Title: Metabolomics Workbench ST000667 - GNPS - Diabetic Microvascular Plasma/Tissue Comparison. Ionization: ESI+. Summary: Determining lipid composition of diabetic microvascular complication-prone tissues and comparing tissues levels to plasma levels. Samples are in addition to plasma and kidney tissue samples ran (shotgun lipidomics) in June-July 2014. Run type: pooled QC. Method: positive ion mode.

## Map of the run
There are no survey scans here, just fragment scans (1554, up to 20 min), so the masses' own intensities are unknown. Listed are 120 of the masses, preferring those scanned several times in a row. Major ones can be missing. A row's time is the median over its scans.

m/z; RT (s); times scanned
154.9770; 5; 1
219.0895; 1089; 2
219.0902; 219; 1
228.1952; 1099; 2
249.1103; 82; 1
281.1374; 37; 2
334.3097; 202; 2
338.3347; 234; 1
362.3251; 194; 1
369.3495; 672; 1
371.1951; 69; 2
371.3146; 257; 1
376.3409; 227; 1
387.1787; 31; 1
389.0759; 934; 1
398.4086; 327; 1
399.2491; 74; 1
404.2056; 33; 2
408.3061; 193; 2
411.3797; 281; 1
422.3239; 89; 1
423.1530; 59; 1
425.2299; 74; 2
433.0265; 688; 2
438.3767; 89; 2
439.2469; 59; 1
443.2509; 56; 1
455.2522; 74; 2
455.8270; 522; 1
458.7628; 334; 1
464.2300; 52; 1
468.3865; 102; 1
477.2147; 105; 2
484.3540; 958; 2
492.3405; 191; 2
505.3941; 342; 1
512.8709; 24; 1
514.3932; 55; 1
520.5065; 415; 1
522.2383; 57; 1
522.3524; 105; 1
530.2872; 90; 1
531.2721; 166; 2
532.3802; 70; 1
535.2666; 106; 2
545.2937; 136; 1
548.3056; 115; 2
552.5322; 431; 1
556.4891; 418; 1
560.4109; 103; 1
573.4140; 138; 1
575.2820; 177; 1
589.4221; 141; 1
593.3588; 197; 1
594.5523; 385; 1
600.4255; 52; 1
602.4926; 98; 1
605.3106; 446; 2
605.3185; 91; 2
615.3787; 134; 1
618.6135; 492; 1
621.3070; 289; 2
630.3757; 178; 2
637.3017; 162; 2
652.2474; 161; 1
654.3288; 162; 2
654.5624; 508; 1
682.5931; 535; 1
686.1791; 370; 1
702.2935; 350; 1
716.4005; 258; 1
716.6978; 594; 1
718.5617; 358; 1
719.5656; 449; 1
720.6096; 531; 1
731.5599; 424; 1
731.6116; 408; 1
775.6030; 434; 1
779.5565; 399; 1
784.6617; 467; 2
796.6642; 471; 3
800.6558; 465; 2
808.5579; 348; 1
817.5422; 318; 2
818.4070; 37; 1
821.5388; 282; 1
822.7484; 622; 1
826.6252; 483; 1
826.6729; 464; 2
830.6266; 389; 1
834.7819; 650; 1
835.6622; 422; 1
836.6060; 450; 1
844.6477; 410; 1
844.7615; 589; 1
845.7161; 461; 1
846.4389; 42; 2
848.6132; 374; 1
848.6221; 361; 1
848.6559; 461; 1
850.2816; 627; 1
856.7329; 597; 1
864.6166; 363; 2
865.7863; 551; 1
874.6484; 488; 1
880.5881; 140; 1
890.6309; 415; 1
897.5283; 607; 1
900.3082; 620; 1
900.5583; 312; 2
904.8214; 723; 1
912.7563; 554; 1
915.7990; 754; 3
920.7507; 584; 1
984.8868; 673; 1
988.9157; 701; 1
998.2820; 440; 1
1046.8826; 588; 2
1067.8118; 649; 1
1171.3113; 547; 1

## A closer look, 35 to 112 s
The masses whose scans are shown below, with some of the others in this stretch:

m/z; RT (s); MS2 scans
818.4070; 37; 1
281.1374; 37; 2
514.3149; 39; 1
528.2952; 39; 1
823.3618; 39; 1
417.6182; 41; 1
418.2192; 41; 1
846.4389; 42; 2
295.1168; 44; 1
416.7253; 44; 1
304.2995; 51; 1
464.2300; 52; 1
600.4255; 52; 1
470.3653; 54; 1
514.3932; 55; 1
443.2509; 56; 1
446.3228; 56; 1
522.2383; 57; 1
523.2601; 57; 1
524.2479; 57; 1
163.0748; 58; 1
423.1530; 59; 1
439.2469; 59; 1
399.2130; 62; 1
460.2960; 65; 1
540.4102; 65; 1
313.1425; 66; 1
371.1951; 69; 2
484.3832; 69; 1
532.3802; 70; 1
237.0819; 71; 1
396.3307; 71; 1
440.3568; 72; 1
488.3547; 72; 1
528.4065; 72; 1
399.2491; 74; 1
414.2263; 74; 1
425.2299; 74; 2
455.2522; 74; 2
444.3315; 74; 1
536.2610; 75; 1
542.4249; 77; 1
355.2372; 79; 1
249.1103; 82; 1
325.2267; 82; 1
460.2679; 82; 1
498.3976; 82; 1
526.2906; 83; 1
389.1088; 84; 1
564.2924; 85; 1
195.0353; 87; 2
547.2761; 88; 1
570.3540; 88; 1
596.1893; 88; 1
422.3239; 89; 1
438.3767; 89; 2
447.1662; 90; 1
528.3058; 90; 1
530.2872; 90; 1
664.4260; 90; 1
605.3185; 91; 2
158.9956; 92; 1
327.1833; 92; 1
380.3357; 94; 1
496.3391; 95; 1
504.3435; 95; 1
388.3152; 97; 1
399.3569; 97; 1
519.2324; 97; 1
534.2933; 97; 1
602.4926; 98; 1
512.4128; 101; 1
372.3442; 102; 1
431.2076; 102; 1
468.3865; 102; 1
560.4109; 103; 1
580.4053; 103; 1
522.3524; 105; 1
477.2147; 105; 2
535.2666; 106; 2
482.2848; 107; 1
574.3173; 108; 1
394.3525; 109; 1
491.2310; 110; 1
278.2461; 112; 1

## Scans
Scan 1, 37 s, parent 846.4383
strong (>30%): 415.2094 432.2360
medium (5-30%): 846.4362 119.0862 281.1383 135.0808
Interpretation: By mass alone: 135.0808 C9H11O+, 119.0862 C9H11+.

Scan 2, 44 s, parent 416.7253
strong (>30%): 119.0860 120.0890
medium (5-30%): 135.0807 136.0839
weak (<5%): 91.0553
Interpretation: By mass alone: 135.0807 C9H11O+, 119.0860 C9H11+.

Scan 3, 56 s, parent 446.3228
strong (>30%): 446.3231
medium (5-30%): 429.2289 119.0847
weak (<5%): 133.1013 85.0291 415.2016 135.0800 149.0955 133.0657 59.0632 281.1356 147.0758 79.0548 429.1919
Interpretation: By mass alone: 147.0758 C5H11N2O3+, 133.1013 C10H13+, 119.0847 C9H11+, 85.0291 C4H5O2+, 79.0548 C6H7+.

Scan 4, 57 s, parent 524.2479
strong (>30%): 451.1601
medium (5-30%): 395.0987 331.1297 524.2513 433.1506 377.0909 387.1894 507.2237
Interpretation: No annotation.

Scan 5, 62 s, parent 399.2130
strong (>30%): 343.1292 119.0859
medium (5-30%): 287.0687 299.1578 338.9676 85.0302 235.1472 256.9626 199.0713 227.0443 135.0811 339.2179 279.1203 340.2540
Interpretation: By mass alone: 135.0811 C9H11O+, 119.0859 C9H11+.

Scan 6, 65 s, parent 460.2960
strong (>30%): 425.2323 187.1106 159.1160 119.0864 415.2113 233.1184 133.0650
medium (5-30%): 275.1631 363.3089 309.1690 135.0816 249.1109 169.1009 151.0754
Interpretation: By mass alone: 169.1009 C13H13+, 159.1160 C12H15+, 119.0864 C9H11+.

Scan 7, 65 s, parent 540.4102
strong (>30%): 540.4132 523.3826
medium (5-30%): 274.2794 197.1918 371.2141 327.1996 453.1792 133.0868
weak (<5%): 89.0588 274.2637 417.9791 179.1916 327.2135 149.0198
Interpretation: By mass alone: 133.0868 C6H13O3+, 89.0588 C4H9O2+. Commonly read as 133.0868 (polyethylene glycol unit), though other structures fit.

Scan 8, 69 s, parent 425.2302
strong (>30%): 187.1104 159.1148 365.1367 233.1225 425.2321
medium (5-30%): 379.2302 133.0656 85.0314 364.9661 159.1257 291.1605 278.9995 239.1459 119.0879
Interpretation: Ion formula probably C26H33O5+.

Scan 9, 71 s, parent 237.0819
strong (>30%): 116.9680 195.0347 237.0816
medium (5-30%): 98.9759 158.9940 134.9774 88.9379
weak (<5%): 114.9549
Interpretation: Reads as inorganic or metal-containing ion. (p = 0.93)

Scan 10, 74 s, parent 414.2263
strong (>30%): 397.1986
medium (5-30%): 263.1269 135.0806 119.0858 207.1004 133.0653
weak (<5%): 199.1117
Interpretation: Ion C24H32NO5+, likely [M+NH4]+ of C24H28O5; structure open. (p = 0.86).
Peak assignments: 397.1986 = C24H29O5+ loss of NH3 | 263.1269 = C15H19O4+ loss of C9H13NO | 207.1004 = C12H15O3+ | 199.1117 = C14H15O+ | 135.0806 = C9H11O+ | 133.0653 = C9H9O+ | 119.0858 = C9H11+

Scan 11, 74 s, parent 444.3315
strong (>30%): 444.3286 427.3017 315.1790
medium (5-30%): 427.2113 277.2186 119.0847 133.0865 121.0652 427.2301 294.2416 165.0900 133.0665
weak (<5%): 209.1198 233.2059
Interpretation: Ion formula probably C24H46NO6+. This scan alone may not settle the call.

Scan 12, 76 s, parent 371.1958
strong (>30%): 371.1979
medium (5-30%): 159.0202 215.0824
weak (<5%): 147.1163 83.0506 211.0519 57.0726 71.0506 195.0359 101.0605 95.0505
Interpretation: Reads as metal adduct ion. (p = 0.51)

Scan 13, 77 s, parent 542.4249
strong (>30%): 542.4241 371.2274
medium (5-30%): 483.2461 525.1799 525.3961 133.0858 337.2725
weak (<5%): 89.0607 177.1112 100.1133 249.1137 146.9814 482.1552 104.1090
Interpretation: Ion C27H60NO9+, likely [M+NH4]+ of C27H56O9; structure open. (p = 0.88). Likely class: Organooxygen compounds.
Peak assignments: 542.4241 = C27H60NO9+ (precursor) | 525.3961 = C27H57O9+ loss of NH3 | 371.2274 = C16H35O9+ loss of C11H25N | 177.1112 = C8H17O4+ | 133.0858 = C6H13O3+ | 89.0607 = C4H9O2+

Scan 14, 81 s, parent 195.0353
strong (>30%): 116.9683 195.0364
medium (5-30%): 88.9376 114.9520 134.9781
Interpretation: Reads as inorganic or metal-containing ion. (p = 0.80)

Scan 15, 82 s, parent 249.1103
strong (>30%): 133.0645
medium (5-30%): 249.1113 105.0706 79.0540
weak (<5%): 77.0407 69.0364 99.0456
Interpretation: The ion is C14H17O4+. (p = 1.00).
Peak assignments: 249.1113 = C14H17O4+ (precursor) | 133.0645 = C9H9O+ loss of C5H8O3 | 105.0706 = C8H9+ loss of C6H8O4 | 79.0540 = C6H7+ loss of C8H10O4

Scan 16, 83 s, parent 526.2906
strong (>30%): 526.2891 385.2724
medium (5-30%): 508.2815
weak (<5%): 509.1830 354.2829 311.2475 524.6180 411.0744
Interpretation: LPE 22:6, C27H44NO7P, [M+H]+; lysophosphatidylethanolamine by its class-specific fragments. Double-bond position and branching are not determined.
Peak assignments: 526.2891 = C27H45NO7P+ (precursor) | 508.2815 = C27H43NO6P+ loss of H2O | 385.2724 = C25H37O3+ loss of C2H8NO4P

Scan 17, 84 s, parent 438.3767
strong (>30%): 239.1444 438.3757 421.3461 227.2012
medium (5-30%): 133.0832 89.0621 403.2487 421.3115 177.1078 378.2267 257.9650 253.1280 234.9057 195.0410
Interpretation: Ion formula probably C23H52NO6+. This scan alone may not settle the call.

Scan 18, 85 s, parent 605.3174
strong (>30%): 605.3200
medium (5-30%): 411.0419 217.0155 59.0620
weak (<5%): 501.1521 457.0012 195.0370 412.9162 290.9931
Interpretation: Ion formula probably C35H45N2O7+. This ion alone may not settle the call.

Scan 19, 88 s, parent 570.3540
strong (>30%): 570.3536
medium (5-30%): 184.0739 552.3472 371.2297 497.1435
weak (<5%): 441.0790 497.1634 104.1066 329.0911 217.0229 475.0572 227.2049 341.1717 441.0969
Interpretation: Lipid: LPC 22:5 (C30H52NO7P, [M+H]+).
Peak assignments: 570.3536 = C30H53NO7P+ (precursor) | 552.3472 = C30H51NO6P+ loss of H2O | 341.1717 = C14H30O7P+ | 184.0739 = C5H15NO4P+ | 104.1066 = C5H14NO+

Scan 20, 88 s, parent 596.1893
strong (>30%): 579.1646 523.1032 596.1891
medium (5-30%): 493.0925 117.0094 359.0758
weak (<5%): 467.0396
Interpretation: Mass differences fit NH3 to 579.1646.

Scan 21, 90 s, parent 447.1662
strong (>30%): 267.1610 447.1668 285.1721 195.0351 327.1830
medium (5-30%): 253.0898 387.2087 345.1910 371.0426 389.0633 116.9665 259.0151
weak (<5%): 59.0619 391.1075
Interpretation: Formula candidates: C21H27N4O5S+, score 0.09.

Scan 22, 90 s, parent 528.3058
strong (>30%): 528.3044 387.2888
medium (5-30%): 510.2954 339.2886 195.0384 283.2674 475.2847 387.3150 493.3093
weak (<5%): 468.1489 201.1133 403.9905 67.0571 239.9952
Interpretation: Fragments are those of a lysophosphatidylethanolamine. Mass fits LPE 22:5, C27H46NO7P, as [M+H]+.
Peak assignments: 528.3044 = C27H47NO7P+ (precursor) | 510.2954 = C27H45NO6P+ loss of H2O | 475.2847 = C27H42NO4P+• | 387.2888 = C25H39O3+ loss of C2H8NO4P | 339.2886 = C21H39O3+ loss of C6H8NO4P

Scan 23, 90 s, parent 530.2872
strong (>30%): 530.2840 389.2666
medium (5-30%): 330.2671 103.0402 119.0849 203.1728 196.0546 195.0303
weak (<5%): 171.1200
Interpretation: The ion is C26H45NO8P+. (p = 0.97). Likely class: Glycerophospholipids.
Peak assignments: 530.2840 = C26H45NO8P+ (precursor) | 389.2666 = C24H37O4+ loss of C2H8NO4P | 119.0849 = C9H11+

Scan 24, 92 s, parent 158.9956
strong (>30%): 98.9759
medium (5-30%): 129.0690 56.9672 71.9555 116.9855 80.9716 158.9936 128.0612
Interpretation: Reads as inorganic or metal-containing ion. (p = 0.80)

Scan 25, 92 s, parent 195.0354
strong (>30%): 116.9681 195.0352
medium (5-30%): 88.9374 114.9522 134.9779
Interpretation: Reads as inorganic or metal-containing ion. (p = 0.80)

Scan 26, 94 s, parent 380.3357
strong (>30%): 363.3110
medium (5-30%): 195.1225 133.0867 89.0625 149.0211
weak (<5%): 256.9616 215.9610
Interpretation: Mass differences fit NH3 to 363.3110. By mass alone: 133.0867 C6H13O3+.

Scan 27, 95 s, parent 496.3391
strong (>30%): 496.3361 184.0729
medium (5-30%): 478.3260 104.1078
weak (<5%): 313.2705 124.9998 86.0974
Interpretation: LPC 16:0, C24H50NO7P, [M+H]+; lysophosphatidylcholine by its class-specific fragments.
Peak assignments: 496.3361 = C24H51NO7P+ (precursor) | 478.3260 = C24H49NO6P+ loss of H2O | 184.0729 = C5H15NO4P+ | 124.9998 = C2H6O4P+ | 104.1078 = C5H14NO+

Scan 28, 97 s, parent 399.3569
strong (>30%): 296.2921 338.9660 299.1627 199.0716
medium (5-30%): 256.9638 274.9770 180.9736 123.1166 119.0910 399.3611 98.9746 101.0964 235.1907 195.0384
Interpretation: The ion is C23H47N2O3+.

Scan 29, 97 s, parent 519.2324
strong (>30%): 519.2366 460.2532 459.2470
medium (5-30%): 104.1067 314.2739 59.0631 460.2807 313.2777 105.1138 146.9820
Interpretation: By mass alone: 105.1138 C3H13N4+, 104.1067 C5H14NO+. Commonly read as 104.1067 (choline), though other structures fit.

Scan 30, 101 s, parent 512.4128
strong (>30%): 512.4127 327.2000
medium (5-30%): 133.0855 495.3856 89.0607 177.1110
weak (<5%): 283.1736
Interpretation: Ion C26H58NO8+, likely [M+NH4]+ of C26H54O8; structure open. (p = 0.97). Likely class: Organooxygen compounds.
Peak assignments: 512.4127 = C26H58NO8+ (precursor) | 495.3856 = C26H55O8+ loss of NH3 | 327.2000 = C14H31O8+ loss of C12H27N | 283.1736 = C12H27O7+ | 177.1110 = C8H17O4+ | 133.0855 = C6H13O3+
Chance of each structure for C26H54O8 [M+NH4]+: 0.18 Dodecylheptaglycol, CCCCCCCCCCCCOCCOCCOCCOCCOCCOCCOCCO | 0.07 CCCCCCCCCCC(C)OCCOCCOCCOCCOCCOCCOCCO (in silico) | 0.06 CCCCCCCC(CCCC)OCCOCCOCCOCCOCCOCCOCCO | 0.69 something else

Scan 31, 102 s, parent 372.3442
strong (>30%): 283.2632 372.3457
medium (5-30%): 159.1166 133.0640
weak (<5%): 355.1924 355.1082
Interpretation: The ion is C22H46NO3+. (p = 0.97).
Peak assignments: 372.3457 = C22H46NO3+ (precursor) | 283.2632 = C18H35O2+ loss of C4H11NO | 159.1166 = C12H15+

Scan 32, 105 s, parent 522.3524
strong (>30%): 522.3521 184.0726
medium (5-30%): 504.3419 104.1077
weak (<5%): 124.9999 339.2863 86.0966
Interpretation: [M+H]+ of LPC 18:1, C26H52NO7P (rule-based lipid annotation).
Peak assignments: 522.3521 = C26H53NO7P+ (precursor) | 504.3419 = C26H51NO6P+ loss of H2O | 184.0726 = C5H15NO4P+ | 124.9999 = C2H6O4P+ | 104.1077 = C5H14NO+ | 86.0966 = C5H12N+

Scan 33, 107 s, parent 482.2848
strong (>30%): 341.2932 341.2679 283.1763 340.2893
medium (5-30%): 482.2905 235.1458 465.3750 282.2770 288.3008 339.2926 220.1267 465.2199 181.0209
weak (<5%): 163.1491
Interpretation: Ion C22H45NO8P+, likely [M+H]+ of C22H44NO8P; structure open. (p = 0.93). Likely class: Glycerophospholipids.
Peak assignments: 482.2905 = C22H45NO8P+ (precursor) | 341.2679 = C20H37O4+ loss of C2H8NO4P | 282.2770 = C18H36NO+ | 235.1458 = C11H24O3P+

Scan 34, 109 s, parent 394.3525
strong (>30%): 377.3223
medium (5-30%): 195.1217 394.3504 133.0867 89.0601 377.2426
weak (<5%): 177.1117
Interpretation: By mass alone: 133.0867 C6H13O3+, 89.0601 C4H9O2+.

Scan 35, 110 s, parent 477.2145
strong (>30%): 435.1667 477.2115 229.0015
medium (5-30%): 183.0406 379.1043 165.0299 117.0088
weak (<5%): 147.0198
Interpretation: Ion formula probably C22H39O7P2+. (p = 0.74). Likely class: Benzene and substituted derivatives.
Peak assignments: 477.2115 = C22H39O7P2+ (precursor) | 435.1667 = C19H33O7P2+ loss of C3H6 | 379.1043 = C15H25O7P2+ loss of C7H14 | 229.0015 = C5H11O6P2+ | 165.0299 = C5H10O4P+ | 147.0198 = C5H8O3P+

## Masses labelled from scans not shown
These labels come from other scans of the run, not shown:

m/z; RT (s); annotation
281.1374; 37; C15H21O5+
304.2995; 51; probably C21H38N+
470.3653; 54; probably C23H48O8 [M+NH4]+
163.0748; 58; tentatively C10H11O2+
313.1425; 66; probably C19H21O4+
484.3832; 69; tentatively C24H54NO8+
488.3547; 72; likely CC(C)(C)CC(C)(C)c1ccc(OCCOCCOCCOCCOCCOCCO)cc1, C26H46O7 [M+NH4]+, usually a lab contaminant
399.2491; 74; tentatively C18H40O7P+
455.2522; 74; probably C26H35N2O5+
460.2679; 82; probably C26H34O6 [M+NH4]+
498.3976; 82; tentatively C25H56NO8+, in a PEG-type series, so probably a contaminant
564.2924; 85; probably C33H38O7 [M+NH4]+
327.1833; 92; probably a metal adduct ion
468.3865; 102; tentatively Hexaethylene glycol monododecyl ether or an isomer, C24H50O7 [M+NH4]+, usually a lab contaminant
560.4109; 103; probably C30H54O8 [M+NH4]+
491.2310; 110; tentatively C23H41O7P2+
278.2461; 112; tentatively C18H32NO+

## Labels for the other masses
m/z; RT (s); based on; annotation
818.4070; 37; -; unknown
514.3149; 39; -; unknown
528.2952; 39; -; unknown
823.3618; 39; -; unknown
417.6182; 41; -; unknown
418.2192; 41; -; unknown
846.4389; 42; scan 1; unknown
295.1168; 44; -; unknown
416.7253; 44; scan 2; unknown
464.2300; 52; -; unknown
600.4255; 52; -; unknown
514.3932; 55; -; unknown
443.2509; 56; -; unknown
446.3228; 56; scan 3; unknown
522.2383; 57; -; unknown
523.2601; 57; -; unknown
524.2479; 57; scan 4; unknown
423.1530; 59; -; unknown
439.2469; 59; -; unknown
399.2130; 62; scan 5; unknown
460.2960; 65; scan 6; unknown
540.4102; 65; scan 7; unknown
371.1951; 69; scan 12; probably a metal adduct ion
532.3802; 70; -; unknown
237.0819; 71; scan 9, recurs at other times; probably an inorganic or metal-containing ion (perhaps background, or a peak's tail)
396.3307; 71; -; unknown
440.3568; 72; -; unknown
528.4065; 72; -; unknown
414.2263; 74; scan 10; probably C24H28O5 [M+NH4]+
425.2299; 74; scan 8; tentatively C26H33O5+
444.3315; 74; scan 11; tentatively C24H46NO6+
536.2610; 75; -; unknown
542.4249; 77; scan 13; probably C27H56O9 [M+NH4]+, in a PEG-type series, so probably a contaminant
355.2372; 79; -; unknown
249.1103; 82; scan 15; C14H17O4+
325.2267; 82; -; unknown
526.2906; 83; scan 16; LPE 22:6, C27H44NO7P [M+H]+
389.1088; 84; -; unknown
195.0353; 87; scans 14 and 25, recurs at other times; probably an inorganic or metal-containing ion (perhaps background, or a peak's tail)
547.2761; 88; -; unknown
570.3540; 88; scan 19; LPC 22:5, C30H52NO7P [M+H]+
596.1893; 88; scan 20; unknown
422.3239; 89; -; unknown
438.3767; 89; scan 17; tentatively C23H52NO6+, in a PEG-type series, so probably a contaminant
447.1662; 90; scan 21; unknown
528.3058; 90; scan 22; LPE 22:5, C27H46NO7P [M+H]+
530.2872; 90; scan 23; C26H45NO8P+
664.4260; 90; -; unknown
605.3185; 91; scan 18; tentatively C35H45N2O7+
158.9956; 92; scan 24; probably an inorganic or metal-containing ion
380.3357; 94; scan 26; unknown
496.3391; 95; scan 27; LPC 16:0, C24H50NO7P [M+H]+
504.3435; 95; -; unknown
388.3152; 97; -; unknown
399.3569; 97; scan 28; probably C23H47N2O3+
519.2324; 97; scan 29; unknown
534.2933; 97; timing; probably [M+K]+ of the molecule that gives 496.3391 (LPC 16:0)
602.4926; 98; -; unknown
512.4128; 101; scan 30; probably C26H54O8 [M+NH4]+
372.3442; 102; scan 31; C22H46NO3+
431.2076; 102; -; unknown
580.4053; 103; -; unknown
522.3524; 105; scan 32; LPC 18:1, C26H52NO7P [M+H]+
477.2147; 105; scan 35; tentatively C22H39O7P2+
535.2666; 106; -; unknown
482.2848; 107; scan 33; probably C22H44NO8P [M+H]+
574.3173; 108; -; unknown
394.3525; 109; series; probably a PEG-type polymer or detergent, one of a series with steps of C2H4O

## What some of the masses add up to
- At 95 s, 2 masses probably come from one molecule, LPC 16:0 (C24H50NO7P): 496.3391 [M+H]+ and 534.2933 [M+K]+.